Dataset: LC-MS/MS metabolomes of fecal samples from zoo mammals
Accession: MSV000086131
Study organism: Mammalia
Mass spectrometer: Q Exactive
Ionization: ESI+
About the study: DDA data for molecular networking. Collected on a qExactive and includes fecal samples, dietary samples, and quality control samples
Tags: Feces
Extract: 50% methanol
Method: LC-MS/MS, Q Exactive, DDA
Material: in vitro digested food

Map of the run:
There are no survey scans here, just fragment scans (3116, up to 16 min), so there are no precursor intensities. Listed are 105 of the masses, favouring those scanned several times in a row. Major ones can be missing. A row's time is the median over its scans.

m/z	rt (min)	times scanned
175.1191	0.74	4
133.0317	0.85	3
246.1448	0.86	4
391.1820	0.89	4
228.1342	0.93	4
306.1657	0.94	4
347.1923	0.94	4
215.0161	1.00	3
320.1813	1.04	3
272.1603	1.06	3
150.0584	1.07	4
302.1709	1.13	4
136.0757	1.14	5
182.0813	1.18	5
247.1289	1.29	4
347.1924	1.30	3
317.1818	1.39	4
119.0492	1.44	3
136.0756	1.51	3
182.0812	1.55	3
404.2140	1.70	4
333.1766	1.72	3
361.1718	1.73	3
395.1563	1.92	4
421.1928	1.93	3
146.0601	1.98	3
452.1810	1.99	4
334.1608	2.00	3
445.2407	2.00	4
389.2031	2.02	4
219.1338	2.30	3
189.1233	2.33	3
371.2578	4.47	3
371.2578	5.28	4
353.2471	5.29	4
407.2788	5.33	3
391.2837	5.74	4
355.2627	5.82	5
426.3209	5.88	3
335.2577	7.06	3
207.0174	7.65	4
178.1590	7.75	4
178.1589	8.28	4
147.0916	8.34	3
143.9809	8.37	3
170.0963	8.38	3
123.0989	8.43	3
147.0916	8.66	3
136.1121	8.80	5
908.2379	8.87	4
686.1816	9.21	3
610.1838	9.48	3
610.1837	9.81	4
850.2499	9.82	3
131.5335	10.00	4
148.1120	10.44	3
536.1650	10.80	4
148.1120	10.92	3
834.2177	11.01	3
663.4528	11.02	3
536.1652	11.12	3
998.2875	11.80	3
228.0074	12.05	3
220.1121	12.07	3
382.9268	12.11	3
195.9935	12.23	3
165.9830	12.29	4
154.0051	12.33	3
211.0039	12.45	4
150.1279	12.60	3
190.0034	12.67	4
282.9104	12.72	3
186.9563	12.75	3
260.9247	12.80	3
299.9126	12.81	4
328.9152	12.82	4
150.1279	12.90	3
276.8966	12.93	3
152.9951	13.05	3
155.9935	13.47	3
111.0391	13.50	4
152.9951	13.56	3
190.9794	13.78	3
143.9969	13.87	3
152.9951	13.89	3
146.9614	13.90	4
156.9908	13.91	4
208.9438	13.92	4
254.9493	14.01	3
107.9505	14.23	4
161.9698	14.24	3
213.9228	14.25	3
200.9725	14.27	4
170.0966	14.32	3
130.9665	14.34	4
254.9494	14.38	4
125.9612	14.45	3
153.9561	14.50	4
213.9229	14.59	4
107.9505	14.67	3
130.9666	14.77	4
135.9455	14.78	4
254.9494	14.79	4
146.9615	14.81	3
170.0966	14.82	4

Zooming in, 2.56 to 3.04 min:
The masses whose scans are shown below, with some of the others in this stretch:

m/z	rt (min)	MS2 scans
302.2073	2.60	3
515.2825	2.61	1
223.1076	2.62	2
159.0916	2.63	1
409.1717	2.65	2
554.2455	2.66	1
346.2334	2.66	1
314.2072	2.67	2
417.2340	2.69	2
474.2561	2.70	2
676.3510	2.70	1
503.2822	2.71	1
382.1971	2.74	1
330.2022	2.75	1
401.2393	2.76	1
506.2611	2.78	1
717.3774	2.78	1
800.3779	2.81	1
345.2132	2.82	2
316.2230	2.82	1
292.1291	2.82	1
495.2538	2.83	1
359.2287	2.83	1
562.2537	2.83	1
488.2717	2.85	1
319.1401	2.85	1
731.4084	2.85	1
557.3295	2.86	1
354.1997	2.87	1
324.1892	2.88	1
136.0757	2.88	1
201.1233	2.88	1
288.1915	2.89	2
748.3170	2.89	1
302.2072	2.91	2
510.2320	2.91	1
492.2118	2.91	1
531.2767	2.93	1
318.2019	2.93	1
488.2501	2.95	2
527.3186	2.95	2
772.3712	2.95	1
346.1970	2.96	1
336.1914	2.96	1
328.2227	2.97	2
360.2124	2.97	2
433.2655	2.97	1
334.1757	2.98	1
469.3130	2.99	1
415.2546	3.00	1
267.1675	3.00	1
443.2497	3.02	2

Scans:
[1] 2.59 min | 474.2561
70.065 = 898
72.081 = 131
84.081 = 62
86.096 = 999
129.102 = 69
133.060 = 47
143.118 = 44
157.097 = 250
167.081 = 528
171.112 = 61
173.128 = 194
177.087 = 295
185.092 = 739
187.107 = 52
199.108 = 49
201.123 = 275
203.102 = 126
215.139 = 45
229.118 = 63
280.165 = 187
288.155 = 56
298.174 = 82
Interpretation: Likely formula C20H35N5O8 ([M+H]+, ion C20H36N5O8+). Estimated probability 0.98. Likely class: Polypeptides.
Assigned peaks: 70.065 C4H8N+ | 72.081 C4H10N+ | 84.081 C5H10N+ | 86.096 C5H12N+ | 129.102 C6H13N2O+ | 133.060 C4H9N2O3+ | 143.118 C7H15N2O+ | 157.097 C7H13N2O2+ | 167.081 C8H11N2O2+ | 171.112 C8H15N2O2+ | 173.128 C8H17N2O2+ | 177.087 C6H13N2O4+ | 185.092 C8H13N2O3+ | 187.107 C8H15N2O3+ | 199.108 C9H15N2O3+ | 201.123 C9H17N2O3+ | 203.102 C8H15N2O4+ | 215.139 C10H19N2O3+ | 229.118 C10H17N2O4+ | 280.165 C14H22N3O3+ | 288.155 C12H22N3O5+

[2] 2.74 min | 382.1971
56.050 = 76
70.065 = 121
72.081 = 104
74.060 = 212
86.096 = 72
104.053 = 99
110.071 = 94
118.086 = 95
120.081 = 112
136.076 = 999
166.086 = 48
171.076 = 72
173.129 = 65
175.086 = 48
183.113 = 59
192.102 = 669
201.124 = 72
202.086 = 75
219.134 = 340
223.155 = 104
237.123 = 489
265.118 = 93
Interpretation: Tentatively Tyr-Thr-Val, CC(C)C(NC(=O)C(NC(=O)C(N)Cc1ccc(O)cc1)C(C)O)C(=O)O or a related isomer (C18H27N3O6, [M+H]+). Estimated probability 0.56. Likely class: Carboxylic acids and derivatives.
Assigned peaks: 56.050 C3H6N+ | 70.065 C4H8N+ | 72.081 C4H10N+ | 74.060 C3H8NO+ | 86.096 C5H12N+ | 110.071 C5H8N3+ | 118.086 C5H12NO2+ | 120.081 C8H10N+ | 136.076 C8H10NO+ | 166.086 C9H12NO2+ | 171.076 C7H11N2O3+ | 173.129 C8H17N2O2+ | 175.086 C10H11N2O+ | 183.113 C9H15N2O2+ | 192.102 C11H14NO2+ | 201.124 C9H17N2O3+ | 202.086 C12H12NO2+ | 219.134 C9H19N2O4+ | 237.123 C12H17N2O3+ | 265.118 C13H17N2O4+

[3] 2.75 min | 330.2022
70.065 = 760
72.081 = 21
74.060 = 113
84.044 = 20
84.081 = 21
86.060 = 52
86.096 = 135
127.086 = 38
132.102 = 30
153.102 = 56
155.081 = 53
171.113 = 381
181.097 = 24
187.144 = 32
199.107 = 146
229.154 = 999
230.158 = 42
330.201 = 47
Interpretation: Likely formula C15H27N3O5 ([M+H]+, ion C15H28N3O5+). Estimated probability 1.00. Likely class: Carboxylic acids and derivatives.
Candidates for C15H27N3O5 [M+H]+, with the chance of each: Thr-Pro-Ile, CCC(C)C(NC(=O)C1CCCN1C(=O)C(N)C(C)O)C(=O)O 0.27 | Thr-Pro-Leu, CC(C)CC(NC(=O)C1CCCN1C(=O)C(N)C(C)O)C(=O)O 0.15 | none of these 0.58
Assigned peaks: 70.065 C4H8N+ | 74.060 C3H8NO+ | 86.060 C4H8NO+ | 86.096 C5H12N+ | 153.102 C8H13N2O+ | 155.081 C7H11N2O2+ | 171.113 C8H15N2O2+ | 199.107 C9H15N2O3+ | 229.154 C11H21N2O3+ | 330.201 precursor

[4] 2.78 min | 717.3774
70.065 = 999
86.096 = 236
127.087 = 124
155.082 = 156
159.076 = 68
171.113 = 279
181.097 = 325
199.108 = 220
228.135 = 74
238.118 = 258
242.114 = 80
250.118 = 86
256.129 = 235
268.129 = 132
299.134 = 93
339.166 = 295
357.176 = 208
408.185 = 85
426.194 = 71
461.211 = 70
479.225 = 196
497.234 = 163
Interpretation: Best ion formula, uncertain: C30H53N8O12+. Estimated probability 0.52.
Assigned peaks: 70.065 C4H8N+ | 86.096 C5H12N+ | 127.087 C6H11N2O+ | 155.082 C7H11N2O2+ | 159.076 C6H11N2O3+ | 171.113 C8H15N2O2+ | 181.097 C9H13N2O2+ | 199.108 C9H15N2O3+ | 228.135 C10H18N3O3+ | 238.118 C11H16N3O3+ | 250.118 C12H16N3O3+ | 256.129 C11H18N3O4+ | 268.129 C12H18N3O4+ | 426.194 C13H28N7O9+

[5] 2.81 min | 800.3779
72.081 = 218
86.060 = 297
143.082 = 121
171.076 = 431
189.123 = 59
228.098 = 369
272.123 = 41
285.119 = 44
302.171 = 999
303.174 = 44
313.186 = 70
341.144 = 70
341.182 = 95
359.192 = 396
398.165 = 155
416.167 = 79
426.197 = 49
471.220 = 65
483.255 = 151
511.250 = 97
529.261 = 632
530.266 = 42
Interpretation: Best ion formula, uncertain: C33H54N9O14+. Estimated probability 0.54.
Assigned peaks: 72.081 C4H10N+ | 86.060 C4H8NO+ | 143.082 C6H11N2O2+ | 171.076 C7H11N2O3+ | 189.123 C8H17N2O3+ | 228.098 C9H14N3O4+ | 302.171 C13H24N3O5+ | 471.220 C19H31N6O8+

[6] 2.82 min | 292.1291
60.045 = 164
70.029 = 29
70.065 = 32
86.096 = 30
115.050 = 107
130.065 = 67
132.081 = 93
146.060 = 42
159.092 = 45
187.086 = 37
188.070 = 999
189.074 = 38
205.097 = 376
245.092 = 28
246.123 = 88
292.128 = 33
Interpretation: Likely NC(CO)C(=O)NC(Cc1c[nH]c2ccccc12)C(=O)O or a close isomer (C14H17N3O4, [M+H]+). Estimated probability 0.73. Likely class: Carboxylic acids and derivatives.
Assigned peaks: 60.045 C2H6NO+ | 115.050 C4H7N2O2+ | 130.065 C9H8N+ | 132.081 C9H10N+ | 146.060 C9H8NO+ | 159.092 C10H11N2+ | 188.070 C11H10NO2+ | 205.097 C11H13N2O2+ | 246.123 C13H16N3O2+ | 292.128 precursor

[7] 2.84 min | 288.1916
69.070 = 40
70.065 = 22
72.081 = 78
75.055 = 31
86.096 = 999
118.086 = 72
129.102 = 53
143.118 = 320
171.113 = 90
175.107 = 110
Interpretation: Tentatively Ile-Gly-Val, CCC(C)C(N)C(=O)NCC(=O)NC(C(=O)O)C(C)C or a related isomer (C13H25N3O4, [M+H]+). Estimated probability 0.57. Likely class: Polypeptides.
Assigned peaks: 69.070 C5H9+ | 72.081 C4H10N+ | 86.096 C5H12N+ | 118.086 C5H12NO2+ | 129.102 C6H13N2O+ | 143.118 C7H15N2O+ | 171.113 C8H15N2O2+ | 175.107 C7H15N2O3+

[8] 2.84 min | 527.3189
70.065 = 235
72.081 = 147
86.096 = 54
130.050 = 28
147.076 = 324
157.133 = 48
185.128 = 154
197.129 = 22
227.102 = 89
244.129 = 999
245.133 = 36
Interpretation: Ion formula C24H43N6O7+; adduct and structure open. Estimated probability 1.00. Likely class: Polypeptides.
Assigned peaks: 70.065 C4H8N+ | 72.081 C4H10N+ | 86.096 C5H12N+ | 147.076 C5H11N2O3+ | 157.133 C8H17N2O+ | 185.128 C9H17N2O2+ | 227.102 C10H15N2O4+ | 244.129 C10H18N3O4+

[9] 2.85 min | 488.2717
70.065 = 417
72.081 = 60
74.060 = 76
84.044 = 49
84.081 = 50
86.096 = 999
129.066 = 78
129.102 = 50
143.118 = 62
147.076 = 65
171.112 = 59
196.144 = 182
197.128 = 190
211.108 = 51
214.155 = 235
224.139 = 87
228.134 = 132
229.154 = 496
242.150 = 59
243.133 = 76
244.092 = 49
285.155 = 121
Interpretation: Likely formula C21H37N5O8 ([M+H]+, ion C21H38N5O8+). This scan alone may not settle the call. Estimated probability 0.80.
Assigned peaks: 70.065 C4H8N+ | 72.081 C4H10N+ | 74.060 C3H8NO+ | 84.044 C4H6NO+ | 84.081 C5H10N+ | 86.096 C5H12N+ | 129.066 C5H9N2O2+ | 129.102 C6H13N2O+ | 143.118 C7H15N2O+ | 147.076 C5H11N2O3+ | 171.112 C8H15N2O2+ | 196.144 C10H18N3O+ | 197.128 C10H17N2O2+ | 211.108 C10H15N2O3+ | 214.155 C10H20N3O2+ | 224.139 C11H18N3O2+ | 228.134 C10H18N3O3+ | 229.154 C11H21N2O3+ | 242.150 C11H20N3O3+ | 243.133 C11H19N2O4+ | 244.092 C9H14N3O5+

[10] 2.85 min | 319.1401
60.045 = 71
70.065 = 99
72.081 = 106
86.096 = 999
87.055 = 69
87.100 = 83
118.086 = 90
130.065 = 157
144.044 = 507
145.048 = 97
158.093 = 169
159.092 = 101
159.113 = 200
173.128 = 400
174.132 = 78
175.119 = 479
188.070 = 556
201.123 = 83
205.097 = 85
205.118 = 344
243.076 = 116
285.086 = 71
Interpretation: Likely Asn-Trp, NC(=O)CC(N)C(=O)NC(Cc1c[nH]c2ccccc12)C(=O)O or a close isomer (C15H18N4O4, [M+H]+). Estimated probability 0.71. Likely class: Carboxylic acids and derivatives.
Assigned peaks: 60.045 C2H6NO+ | 70.065 C4H8N+ | 72.081 C4H10N+ | 86.096 C5H12N+ | 87.055 C3H7N2O+ | 118.086 C5H12NO2+ | 130.065 C9H8N+ | 144.044 C9H6NO+ | 158.093 C6H12N3O2+ | 159.092 C10H11N2+ | 159.113 C7H15N2O2+ | 188.070 C11H10NO2+ | 205.097 C11H13N2O2+ | 243.076 C13H11N2O3+

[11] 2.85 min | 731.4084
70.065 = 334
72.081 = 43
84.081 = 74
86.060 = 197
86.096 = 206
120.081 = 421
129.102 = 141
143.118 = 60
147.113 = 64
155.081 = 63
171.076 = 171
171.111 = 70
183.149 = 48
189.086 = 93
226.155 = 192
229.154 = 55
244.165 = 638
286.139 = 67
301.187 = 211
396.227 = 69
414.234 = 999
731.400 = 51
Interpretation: Likely formula C35H54N8O9 ([M+H]+, ion C35H55N8O9+). Estimated probability 0.72.
Assigned peaks: 70.065 C4H8N+ | 72.081 C4H10N+ | 84.081 C5H10N+ | 86.060 C4H8NO+ | 86.096 C5H12N+ | 120.081 C8H10N+ | 129.102 C6H13N2O+ | 143.118 C7H15N2O+ | 147.113 C6H15N2O2+ | 155.081 C7H11N2O2+ | 171.076 C7H11N2O3+ | 183.149 C10H19N2O+ | 226.155 C11H20N3O2+ | 229.154 C11H21N2O3+ | 244.165 C11H22N3O3+ | 286.139 C12H20N3O5+ | 414.234 C18H32N5O6+ | 731.400 precursor

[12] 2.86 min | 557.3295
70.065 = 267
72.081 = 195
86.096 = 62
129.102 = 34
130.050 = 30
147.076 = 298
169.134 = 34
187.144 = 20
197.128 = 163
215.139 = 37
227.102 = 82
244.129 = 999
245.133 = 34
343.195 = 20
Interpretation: Ion formula C25H45N6O8+; adduct and structure open. Estimated probability 1.00. Likely class: Polypeptides.
Assigned peaks: 70.065 C4H8N+ | 72.081 C4H10N+ | 86.096 C5H12N+ | 147.076 C5H11N2O3+ | 197.128 C10H17N2O2+ | 227.102 C10H15N2O4+ | 244.129 C10H18N3O4+

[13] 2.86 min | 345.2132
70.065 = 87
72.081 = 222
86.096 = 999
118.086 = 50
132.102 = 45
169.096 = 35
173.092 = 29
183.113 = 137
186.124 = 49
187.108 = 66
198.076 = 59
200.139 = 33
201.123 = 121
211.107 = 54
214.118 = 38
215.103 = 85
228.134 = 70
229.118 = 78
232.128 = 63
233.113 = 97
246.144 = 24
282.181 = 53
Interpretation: Likely formula C15H28N4O5 ([M+H]+, ion C15H29N4O5+). Estimated probability 0.95.
Candidates for C15H28N4O5 [M+H]+, with the chance of each: Ile-Asn-Val, CCC(C)C(N)C(=O)NC(CC(N)=O)C(=O)NC(C(=O)O)C(C)C 0.19 | Leu-Asn-Val, CC(C)CC(N)C(=O)NC(CC(N)=O)C(=O)NC(C(=O)O)C(C)C 0.08 | none of these 0.73
Assigned peaks: 70.065 C4H8N+ | 72.081 C4H10N+ | 86.096 C5H12N+ | 118.086 C5H12NO2+ | 132.102 C6H14NO2+ | 183.113 C9H15N2O2+ | 186.124 C8H16N3O2+ | 187.108 C8H15N2O3+ | 198.076 C9H12NO4+ | 201.123 C9H17N2O3+ | 211.107 C10H15N2O3+ | 215.103 C9H15N2O4+ | 228.134 C10H18N3O3+ | 229.118 C10H17N2O4+ | 232.128 C9H18N3O4+ | 233.113 C9H17N2O5+ | 282.181 C14H24N3O3+

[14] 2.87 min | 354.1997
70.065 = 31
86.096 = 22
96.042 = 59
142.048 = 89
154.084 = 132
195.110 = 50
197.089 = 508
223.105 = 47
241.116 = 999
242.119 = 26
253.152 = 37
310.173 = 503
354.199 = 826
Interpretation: Likely formula C15H29N3O5 ([M+Na]+, ion C15H29N3NaO5+). Estimated probability 1.00.
Assigned peaks: 96.042 C3H7NNaO+ | 142.048 C4H9NNaO3+ | 154.084 C6H13NNaO2+ | 195.110 C8H16N2NaO2+ | 197.089 C7H14N2NaO3+ | 223.105 C9H16N2NaO3+ | 241.116 C9H18N2NaO4+ | 310.173 C13H25N3NaO4+ | 354.199 precursor

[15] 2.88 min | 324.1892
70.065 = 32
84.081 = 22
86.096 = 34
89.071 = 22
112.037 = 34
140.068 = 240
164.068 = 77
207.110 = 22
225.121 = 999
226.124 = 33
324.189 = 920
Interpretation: Likely formula C14H27N3O4 ([M+Na]+, ion C14H27N3NaO4+). Estimated probability 0.97.
Candidates for C14H27N3O4 [M+Na]+, with the chance of each: Leu-Ala-Val, CC(C)CC(N)C(=O)NC(C)C(=O)NC(C(=O)O)C(C)C 0.08 | Ile-Ala-Val, CCC(C)C(N)C(=O)NC(C)C(=O)NC(C(=O)O)C(C)C 0.07 | Ala-Leu-Val, CC(C)CC(NC(=O)C(C)N)C(=O)NC(C(=O)O)C(C)C 0.06 | Ala-Ile-Val, CCC(C)C(NC(=O)C(C)N)C(=O)NC(C(=O)O)C(C)C 0.05 | none of these 0.74
Assigned peaks: 140.068 C5H11NNaO2+ | 164.068 C7H11NNaO2+ | 225.121 C9H18N2NaO3+ | 324.189 precursor

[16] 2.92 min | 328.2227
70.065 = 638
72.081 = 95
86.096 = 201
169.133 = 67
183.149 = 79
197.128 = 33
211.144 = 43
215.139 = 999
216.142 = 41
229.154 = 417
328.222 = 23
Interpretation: Likely formula C16H29N3O4 ([M+H]+, ion C16H30N3O4+). Estimated probability 1.00. Likely class: Carboxylic acids and derivatives.
Candidates for C16H29N3O4 [M+H]+, with the chance of each: Ile-Pro-Val, CCC(C)C(N)C(=O)N1CCCC1C(=O)NC(C(=O)O)C(C)C 0.28 | Leu-Pro-Val, CC(C)CC(N)C(=O)N1CCCC1C(=O)NC(C(=O)O)C(C)C 0.10 | CCC(C)C(NC(=O)C1CCCN1C(=O)C(N)C(C)C)C(=O)O 0.03 | none of these 0.59
Assigned peaks: 70.065 C4H8N+ | 72.081 C4H10N+ | 86.096 C5H12N+ | 169.133 C9H17N2O+ | 183.149 C10H19N2O+ | 211.144 C11H19N2O2+ | 215.139 C10H19N2O3+ | 229.154 C11H21N2O3+ | 328.222 precursor

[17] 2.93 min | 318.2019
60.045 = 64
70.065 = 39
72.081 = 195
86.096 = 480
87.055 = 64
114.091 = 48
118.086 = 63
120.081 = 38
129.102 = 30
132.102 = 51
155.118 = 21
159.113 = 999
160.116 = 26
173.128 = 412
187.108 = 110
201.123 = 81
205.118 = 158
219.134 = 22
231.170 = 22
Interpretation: Likely formula C14H27N3O5 ([M+H]+, ion C14H28N3O5+). Estimated probability 0.99. Likely class: Carboxylic acids and derivatives.
Candidates for C14H27N3O5 [M+H]+, with the chance of each: Ser-Val-Ile, CCC(C)C(NC(=O)C(NC(=O)C(N)CO)C(C)C)C(=O)O 0.20 | Ser-Val-Leu, CC(C)CC(NC(=O)C(NC(=O)C(N)CO)C(C)C)C(=O)O 0.15 | Ser-Leu-Val, CC(C)CC(NC(=O)C(N)CO)C(=O)NC(C(=O)O)C(C)C 0.07 | none of these 0.58
Assigned peaks: 60.045 C2H6NO+ | 72.081 C4H10N+ | 86.096 C5H12N+ | 87.055 C3H7N2O+ | 114.091 C6H12NO+ | 118.086 C5H12NO2+ | 132.102 C6H14NO2+ | 159.113 C7H15N2O2+ | 173.128 C8H17N2O2+ | 187.108 C8H15N2O3+ | 201.123 C9H17N2O3+ | 205.118 C8H17N2O4+

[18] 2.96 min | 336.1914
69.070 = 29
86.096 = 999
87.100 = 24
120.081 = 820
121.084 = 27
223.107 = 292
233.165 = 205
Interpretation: Tentatively Leu-Phe-Gly, CC(C)CC(N)C(=O)NC(Cc1ccccc1)C(=O)NCC(=O)O or a related isomer (C17H25N3O4, [M+H]+). Estimated probability 0.52. Likely class: Polypeptides.
Candidates for C17H25N3O4 [M+H]+, with the chance of each: Leu-Phe-Gly, CC(C)CC(N)C(=O)NC(Cc1ccccc1)C(=O)NCC(=O)O 0.38 | Ile-Phe-Gly, CCC(C)C(N)C(=O)NC(Cc1ccccc1)C(=O)NCC(=O)O 0.07 | none of these 0.55
Assigned peaks: 86.096 C5H12N+ | 120.081 C8H10N+ | 223.107 C11H15N2O3+ | 233.165 C14H21N2O+

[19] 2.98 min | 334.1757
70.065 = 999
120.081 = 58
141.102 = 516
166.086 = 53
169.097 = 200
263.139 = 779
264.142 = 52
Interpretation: Likely Ala-Pro-Phe, CC(N)C(=O)N1CCCC1C(=O)NC(Cc1ccccc1)C(=O)O or a close isomer (C17H23N3O4, [M+H]+). Estimated probability 0.74. Likely class: Polypeptides.
Assigned peaks: 70.065 C4H8N+ | 120.081 C8H10N+ | 141.102 C7H13N2O+ | 166.086 C9H12NO2+ | 169.097 C8H13N2O2+ | 263.139 C14H19N2O3+

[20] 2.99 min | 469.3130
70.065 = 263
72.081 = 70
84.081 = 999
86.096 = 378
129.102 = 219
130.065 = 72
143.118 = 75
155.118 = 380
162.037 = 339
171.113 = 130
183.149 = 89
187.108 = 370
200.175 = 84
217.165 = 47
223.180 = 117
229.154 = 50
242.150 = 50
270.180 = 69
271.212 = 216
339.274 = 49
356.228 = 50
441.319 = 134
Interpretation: Likely formula C22H40N6O5 ([M+H]+, ion C22H41N6O5+). Estimated probability 0.87. Likely class: Carboxylic acids and derivatives.
Assigned peaks: 70.065 C4H8N+ | 72.081 C4H10N+ | 84.081 C5H10N+ | 86.096 C5H12N+ | 129.102 C6H13N2O+ | 130.065 C9H8N+ | 143.118 C7H15N2O+ | 155.118 C8H15N2O+ | 171.113 C8H15N2O2+ | 183.149 C10H19N2O+ | 187.108 C8H15N2O3+ | 200.175 C10H22N3O+ | 217.165 C9H21N4O2+ | 223.180 C13H23N2O+ | 229.154 C11H21N2O3+ | 242.150 C11H20N3O3+ | 270.180 C13H24N3O3+ | 271.212 C13H27N4O2+ | 339.274 C18H35N4O2+ | 356.228 C16H30N5O4+ | 441.319 C21H41N6O4+

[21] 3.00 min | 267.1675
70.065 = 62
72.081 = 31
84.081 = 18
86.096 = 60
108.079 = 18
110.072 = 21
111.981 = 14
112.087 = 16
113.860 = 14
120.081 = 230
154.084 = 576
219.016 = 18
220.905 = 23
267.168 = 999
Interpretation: Likely formula C12H24N2O3 ([M+Na]+, ion C12H24N2NaO3+). Estimated probability 0.89. Likely class: Carboxylic acids and derivatives.
Candidates for C12H24N2O3 [M+Na]+, with the chance of each: Isoleucylisoleucine, CCC(C)C(N)C(=O)NC(C(=O)O)C(C)CC 0.06 | H-Ile-Leu-OH, CCC(C)C(N)C(=O)NC(CC(C)C)C(=O)O 0.04 | Leucylleucine, CC(C)CC(N)C(=O)NC(CC(C)C)C(=O)O 0.04 | none of these 0.86
Assigned peaks: 70.065 C4H8N+ | 72.081 C4H10N+ | 86.096 C5H12N+ | 120.081 C8H10N+ | 154.084 C6H13NNaO2+ | 267.168 precursor

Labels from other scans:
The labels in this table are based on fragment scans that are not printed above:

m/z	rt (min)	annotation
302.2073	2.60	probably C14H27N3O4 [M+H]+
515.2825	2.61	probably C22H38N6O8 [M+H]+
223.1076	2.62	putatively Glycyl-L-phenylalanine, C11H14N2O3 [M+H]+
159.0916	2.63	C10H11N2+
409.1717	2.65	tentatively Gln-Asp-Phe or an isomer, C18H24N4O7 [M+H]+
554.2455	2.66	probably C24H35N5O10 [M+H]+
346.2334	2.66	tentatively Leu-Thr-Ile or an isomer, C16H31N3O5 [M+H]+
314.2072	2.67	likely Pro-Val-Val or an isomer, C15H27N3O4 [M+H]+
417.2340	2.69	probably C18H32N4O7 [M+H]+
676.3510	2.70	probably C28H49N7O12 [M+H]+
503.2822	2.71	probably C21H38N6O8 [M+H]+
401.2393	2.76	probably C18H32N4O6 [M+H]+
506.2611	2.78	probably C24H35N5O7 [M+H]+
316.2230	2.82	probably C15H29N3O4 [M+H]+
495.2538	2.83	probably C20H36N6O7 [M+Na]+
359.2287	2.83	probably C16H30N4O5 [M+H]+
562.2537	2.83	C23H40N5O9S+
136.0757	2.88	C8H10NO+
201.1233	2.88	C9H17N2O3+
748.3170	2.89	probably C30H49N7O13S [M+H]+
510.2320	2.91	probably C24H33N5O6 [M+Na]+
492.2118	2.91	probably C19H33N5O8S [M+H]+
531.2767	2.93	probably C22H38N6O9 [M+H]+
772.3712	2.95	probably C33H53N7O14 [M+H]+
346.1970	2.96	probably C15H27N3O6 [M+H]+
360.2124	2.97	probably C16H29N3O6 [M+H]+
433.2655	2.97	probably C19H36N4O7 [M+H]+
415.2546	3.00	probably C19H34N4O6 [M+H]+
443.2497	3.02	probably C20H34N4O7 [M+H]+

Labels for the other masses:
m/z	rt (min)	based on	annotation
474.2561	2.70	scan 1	probably C20H35N5O8 [M+H]+
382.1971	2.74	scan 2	tentatively Tyr-Thr-Val or an isomer, C18H27N3O6 [M+H]+
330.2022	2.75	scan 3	probably C15H27N3O5 [M+H]+
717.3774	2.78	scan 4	tentatively C30H53N8O12+
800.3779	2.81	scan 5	tentatively C33H54N9O14+
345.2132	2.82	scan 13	probably C15H28N4O5 [M+H]+
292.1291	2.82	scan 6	likely NC(CO)C(=O)NC(Cc1c[nH]c2ccccc12)C(=O)O or an isomer, C14H17N3O4 [M+H]+
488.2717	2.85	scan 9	probably C21H37N5O8 [M+H]+
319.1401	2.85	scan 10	likely Asn-Trp or an isomer, C15H18N4O4 [M+H]+
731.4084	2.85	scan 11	probably C35H54N8O9 [M+H]+
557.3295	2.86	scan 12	C25H45N6O8+
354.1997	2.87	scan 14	probably C15H29N3O5 [M+Na]+
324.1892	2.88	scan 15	probably C14H27N3O4 [M+Na]+
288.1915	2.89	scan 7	tentatively Ile-Gly-Val or an isomer, C13H25N3O4 [M+H]+
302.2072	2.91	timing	probably [M+H]+ of the molecule that gives 324.1892 (C14H27N3O4)
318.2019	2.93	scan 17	probably C14H27N3O5 [M+H]+
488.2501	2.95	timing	probably [M+H]+ of the molecule that gives 510.2320 (C24H33N5O6)
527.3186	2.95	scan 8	C24H43N6O7+
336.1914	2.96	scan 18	tentatively Leu-Phe-Gly or an isomer, C17H25N3O4 [M+H]+
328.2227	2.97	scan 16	probably C16H29N3O4 [M+H]+
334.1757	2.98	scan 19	likely Ala-Pro-Phe or an isomer, C17H23N3O4 [M+H]+
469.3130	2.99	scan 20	probably C22H40N6O5 [M+H]+
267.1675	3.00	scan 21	probably C12H24N2O3 [M+Na]+

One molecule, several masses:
- At 2.88 min, 2 masses probably come from one molecule, C14H27N3O4: 324.1892 [M+Na]+ and 302.2072 [M+H]+.
- At 2.91 min, 2 masses probably come from one molecule, C24H33N5O6: 510.2320 [M+Na]+ and 488.2501 [M+H]+.